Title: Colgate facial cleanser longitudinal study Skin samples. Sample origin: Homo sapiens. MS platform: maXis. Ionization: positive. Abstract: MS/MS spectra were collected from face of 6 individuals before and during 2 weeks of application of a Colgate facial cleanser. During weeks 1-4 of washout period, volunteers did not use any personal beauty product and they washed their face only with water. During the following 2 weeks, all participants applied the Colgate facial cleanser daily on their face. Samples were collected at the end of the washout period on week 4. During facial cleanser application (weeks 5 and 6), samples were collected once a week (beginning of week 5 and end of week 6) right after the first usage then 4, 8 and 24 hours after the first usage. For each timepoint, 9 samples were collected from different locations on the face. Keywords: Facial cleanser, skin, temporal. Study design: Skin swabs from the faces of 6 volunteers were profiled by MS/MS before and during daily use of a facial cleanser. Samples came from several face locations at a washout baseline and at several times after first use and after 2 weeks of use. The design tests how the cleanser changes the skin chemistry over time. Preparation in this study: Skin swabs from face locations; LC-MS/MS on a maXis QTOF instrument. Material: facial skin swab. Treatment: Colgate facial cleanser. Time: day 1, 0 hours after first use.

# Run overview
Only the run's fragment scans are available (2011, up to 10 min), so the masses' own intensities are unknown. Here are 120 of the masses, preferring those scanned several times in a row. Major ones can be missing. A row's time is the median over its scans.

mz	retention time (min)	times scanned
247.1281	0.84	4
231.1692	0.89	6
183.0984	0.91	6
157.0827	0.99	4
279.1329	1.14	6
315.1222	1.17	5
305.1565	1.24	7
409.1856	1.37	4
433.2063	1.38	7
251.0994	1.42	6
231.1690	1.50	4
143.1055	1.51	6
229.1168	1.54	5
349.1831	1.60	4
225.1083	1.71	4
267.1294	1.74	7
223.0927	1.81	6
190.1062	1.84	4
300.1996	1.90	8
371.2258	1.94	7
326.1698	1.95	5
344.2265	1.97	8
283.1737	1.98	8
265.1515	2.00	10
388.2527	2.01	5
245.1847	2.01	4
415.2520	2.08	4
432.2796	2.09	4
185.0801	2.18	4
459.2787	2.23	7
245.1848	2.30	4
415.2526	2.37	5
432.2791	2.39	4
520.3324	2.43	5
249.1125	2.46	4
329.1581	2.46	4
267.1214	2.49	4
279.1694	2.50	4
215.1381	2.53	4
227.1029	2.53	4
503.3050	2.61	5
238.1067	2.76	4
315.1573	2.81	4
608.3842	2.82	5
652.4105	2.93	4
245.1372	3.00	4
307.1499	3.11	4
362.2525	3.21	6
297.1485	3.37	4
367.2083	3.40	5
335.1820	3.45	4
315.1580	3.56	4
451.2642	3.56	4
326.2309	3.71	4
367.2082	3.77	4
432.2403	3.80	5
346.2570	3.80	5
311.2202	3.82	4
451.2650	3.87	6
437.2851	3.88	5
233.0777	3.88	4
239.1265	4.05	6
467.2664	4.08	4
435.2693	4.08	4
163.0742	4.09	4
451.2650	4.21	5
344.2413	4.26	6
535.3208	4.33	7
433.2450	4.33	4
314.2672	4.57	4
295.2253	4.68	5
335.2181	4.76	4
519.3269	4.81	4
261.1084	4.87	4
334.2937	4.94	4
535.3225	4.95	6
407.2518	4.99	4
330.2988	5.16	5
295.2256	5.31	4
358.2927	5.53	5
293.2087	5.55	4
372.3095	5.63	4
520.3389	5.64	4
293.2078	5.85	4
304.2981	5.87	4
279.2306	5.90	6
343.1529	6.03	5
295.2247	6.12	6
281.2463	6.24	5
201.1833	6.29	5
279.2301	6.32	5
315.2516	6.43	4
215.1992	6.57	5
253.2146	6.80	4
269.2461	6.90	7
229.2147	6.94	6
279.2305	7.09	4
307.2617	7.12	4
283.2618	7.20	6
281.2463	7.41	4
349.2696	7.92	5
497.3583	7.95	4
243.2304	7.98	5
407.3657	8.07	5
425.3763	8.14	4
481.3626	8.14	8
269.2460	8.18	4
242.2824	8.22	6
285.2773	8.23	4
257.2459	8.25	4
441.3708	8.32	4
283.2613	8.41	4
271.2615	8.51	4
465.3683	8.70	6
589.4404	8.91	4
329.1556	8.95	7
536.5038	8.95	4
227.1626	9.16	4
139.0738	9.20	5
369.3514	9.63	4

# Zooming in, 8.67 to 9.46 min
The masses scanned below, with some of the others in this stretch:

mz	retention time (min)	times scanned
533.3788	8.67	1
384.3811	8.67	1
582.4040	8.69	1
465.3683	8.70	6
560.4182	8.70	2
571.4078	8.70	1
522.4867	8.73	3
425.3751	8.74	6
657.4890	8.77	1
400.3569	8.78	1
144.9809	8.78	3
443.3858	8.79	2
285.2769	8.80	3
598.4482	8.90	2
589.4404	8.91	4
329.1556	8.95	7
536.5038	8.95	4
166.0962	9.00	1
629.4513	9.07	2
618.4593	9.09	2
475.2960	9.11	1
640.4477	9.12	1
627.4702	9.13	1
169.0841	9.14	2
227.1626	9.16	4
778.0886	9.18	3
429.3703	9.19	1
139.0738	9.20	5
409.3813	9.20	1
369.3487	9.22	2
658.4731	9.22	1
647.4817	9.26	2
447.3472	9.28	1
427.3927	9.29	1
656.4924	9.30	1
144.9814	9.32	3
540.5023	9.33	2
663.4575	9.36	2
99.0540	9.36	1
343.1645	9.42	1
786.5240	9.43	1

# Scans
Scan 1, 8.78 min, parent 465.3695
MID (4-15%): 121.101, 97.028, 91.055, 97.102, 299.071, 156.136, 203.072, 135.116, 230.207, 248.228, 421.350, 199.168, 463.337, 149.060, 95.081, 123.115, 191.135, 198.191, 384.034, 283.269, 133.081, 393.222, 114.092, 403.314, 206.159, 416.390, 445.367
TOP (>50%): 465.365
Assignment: The ion is C30H50NaO2+. This ion alone may not settle the call.

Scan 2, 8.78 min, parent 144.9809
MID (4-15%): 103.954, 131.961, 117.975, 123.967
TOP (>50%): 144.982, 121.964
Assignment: Likely inorganic or metal-containing ion.

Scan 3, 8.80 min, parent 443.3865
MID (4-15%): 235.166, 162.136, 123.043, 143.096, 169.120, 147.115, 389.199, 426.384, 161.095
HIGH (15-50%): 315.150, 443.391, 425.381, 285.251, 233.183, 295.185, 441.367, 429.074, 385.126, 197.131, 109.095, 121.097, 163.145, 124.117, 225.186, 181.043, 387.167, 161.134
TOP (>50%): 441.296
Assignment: Best ion formula, uncertain: C30H51O2+. Much of the strong signal is not assigned to this ion.

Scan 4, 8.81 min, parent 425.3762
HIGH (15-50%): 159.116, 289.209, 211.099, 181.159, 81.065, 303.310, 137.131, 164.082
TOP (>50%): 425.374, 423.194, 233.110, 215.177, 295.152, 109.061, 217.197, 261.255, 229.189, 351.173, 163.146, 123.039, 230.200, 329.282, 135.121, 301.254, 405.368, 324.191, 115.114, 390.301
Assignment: Best ion formula, uncertain: C30H49O+. This scan alone may not settle the call. Much of the strong signal is not assigned to this ion.

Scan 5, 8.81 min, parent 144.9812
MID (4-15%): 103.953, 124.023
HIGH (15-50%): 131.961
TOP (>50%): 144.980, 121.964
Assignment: Likely inorganic or metal-containing ion.

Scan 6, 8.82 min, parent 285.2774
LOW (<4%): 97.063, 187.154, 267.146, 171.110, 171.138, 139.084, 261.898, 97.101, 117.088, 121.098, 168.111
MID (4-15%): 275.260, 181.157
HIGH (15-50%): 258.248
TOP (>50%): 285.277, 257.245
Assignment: Tentatively ethyl hexadecanoate, CCCCCCCCCCCCCCCC(=O)OCC or a related isomer (C18H36O2, [M+H]+). Likely class: Fatty Acyls.
Peak formulas, by exact mass:
- 97.063 = C6H9O+
- 257.245 = C16H33O2+ (loss of C2H4)
- 285.277 = C18H37O2+ precursor

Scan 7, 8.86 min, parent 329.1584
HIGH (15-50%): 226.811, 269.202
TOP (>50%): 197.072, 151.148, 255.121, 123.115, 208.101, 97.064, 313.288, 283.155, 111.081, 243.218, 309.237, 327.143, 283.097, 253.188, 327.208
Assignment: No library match. No confident formula. By mass alone: 151.148 C11H19+, 111.081 C7H11O+.

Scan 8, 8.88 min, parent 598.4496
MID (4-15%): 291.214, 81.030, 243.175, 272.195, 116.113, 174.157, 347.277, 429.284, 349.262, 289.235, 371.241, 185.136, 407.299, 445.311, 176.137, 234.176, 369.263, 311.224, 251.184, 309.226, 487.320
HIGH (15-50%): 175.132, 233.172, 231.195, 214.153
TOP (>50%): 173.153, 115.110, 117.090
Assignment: C30H64NO10+; most likely C30H60O10 as [M+NH4]+. No structure assigned.
Peak formulas, by exact mass:
- 115.110 = C7H15O+
- 117.090 = C6H13O2+
- 173.153 = C10H21O2+
- 175.132 = C9H19O3+
- 231.195 = C13H27O3+
- 233.172 = C12H25O4+
- 251.184 = C12H27O5+
- 289.235 = C16H33O4+
- 291.214 = C15H31O5+
- 309.226 = C15H33O6+
- 347.277 = C19H39O5+
- 407.299 = C21H43O7+ (loss of C9H21NO3)

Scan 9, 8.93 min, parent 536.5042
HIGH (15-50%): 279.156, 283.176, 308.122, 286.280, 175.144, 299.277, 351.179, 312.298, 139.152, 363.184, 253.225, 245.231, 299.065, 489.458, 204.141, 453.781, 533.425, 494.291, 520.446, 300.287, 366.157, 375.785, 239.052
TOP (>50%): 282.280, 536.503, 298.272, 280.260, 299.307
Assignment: Best ion formula, uncertain: C34H66NO3+. Much of the strong signal is not assigned to this ion.

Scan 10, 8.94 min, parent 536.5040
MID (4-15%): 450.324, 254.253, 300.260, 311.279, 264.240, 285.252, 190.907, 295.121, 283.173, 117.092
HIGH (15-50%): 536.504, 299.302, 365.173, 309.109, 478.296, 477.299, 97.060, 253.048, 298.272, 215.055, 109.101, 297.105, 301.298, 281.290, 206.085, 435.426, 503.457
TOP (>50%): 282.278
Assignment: The ion is C34H66NO3+. This scan alone may not settle the call. Much of the strong signal is not assigned to this ion.

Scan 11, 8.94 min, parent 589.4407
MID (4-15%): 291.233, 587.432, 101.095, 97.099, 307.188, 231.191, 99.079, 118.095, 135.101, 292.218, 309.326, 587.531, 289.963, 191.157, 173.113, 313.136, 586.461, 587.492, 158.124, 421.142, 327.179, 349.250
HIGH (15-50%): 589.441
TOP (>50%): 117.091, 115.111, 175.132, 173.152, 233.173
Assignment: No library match. No confident formula. By mass alone: 135.101 C6H15O3+, 97.099 C7H13+.

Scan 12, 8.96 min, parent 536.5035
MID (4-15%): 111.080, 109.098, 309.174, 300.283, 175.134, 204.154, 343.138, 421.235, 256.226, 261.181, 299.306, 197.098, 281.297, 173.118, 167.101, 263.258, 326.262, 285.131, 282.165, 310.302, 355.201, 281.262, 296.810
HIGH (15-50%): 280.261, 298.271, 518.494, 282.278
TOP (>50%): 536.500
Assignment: Best ion formula, uncertain: C34H66NO3+.

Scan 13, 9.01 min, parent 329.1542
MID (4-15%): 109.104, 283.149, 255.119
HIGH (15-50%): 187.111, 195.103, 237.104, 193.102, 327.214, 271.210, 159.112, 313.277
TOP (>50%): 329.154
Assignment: Best ion formula, uncertain: C23H21O2+. Possibly formed in the source.

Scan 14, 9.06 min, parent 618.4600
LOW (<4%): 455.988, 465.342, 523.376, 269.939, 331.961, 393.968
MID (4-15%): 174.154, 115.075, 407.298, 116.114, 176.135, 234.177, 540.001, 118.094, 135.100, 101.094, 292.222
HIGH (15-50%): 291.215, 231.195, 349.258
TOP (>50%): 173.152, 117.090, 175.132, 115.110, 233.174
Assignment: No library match. Candidate ion formulas, none certain: C33H64NO9+ 0.12.

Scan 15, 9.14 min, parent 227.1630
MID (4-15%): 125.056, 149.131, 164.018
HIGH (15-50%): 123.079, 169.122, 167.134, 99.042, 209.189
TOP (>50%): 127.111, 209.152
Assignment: Best ion formula, uncertain: C13H23O3+.
Peak formulas, by exact mass:
- 123.079 = C8H11O+ (loss of C5H12O2)
- 127.111 = C8H15O+ (loss of C5H8O2)
- 149.131 = C11H17+ (loss of C2H6O3)
- 169.122 = C10H17O2+ (loss of C3H6O)
- 209.152 = C13H21O2+ (loss of H2O)

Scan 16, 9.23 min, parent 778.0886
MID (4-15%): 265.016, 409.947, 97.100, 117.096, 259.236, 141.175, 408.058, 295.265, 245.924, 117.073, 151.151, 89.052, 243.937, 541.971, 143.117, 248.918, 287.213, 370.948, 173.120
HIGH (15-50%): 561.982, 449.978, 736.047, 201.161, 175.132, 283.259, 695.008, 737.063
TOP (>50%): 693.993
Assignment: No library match. No confident formula. By mass alone: 97.100 C7H13+.

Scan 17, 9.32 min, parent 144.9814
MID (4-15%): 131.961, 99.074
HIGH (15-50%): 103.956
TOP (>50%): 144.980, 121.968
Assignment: Likely inorganic or metal-containing ion.

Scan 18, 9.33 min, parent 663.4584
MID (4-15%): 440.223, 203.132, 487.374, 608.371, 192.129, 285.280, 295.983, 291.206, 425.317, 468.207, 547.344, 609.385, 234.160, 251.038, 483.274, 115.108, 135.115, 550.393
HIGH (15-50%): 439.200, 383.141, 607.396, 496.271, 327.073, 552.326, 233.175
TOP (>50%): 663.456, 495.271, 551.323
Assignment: The ion is C42H64O4P+. This scan alone may not settle the call.

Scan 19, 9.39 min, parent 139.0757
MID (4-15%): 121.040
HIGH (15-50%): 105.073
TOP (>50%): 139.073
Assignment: Best ion formula, uncertain: C8H11O2+. This scan alone may not settle the call.

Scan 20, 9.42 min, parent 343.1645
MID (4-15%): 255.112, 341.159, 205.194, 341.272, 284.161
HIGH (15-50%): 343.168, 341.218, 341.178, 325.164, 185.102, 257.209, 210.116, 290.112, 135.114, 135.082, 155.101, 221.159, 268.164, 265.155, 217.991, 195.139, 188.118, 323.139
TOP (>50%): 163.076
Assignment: C19H23N2O4+; most likely C19H22N2O4 as [M+H]+. No structure assigned. Much of the strong signal is not assigned to this ion.

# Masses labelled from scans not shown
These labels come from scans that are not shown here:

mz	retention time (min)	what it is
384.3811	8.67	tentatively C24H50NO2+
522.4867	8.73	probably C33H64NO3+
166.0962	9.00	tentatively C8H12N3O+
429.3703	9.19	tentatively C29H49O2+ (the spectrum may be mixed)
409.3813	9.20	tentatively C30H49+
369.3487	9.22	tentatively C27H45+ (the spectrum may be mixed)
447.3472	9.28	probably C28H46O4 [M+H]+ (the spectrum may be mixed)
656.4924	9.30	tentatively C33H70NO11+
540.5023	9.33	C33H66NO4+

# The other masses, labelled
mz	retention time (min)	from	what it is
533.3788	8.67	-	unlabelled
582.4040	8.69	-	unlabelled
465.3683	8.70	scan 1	probably C30H50NaO2+
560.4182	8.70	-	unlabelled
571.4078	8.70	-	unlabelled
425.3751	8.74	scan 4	tentatively C30H49O+ (the spectrum may be mixed)
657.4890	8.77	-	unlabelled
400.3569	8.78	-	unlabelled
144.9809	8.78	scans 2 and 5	probably an inorganic or metal-containing ion
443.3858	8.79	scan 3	tentatively C30H51O2+ (the spectrum may be mixed)
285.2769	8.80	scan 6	tentatively ethyl hexadecanoate or an isomer, C18H36O2 [M+H]+
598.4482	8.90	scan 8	probably C30H60O10 [M+NH4]+
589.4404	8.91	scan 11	unlabelled
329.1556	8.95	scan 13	tentatively C23H21O2+
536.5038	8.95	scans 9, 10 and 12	tentatively C34H66NO3+ (the spectrum may be mixed)
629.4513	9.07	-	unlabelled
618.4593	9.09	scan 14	unlabelled
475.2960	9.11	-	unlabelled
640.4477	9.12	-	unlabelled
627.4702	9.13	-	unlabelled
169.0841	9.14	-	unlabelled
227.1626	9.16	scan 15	tentatively C13H23O3+
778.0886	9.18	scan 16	unlabelled
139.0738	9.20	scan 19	tentatively C8H11O2+
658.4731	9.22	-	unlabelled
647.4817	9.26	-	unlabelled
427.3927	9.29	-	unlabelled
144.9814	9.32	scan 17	probably an inorganic or metal-containing ion
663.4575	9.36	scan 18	probably C42H64O4P+
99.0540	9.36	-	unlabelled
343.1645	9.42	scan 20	probably C19H22N2O4 [M+H]+ (the spectrum may be mixed)
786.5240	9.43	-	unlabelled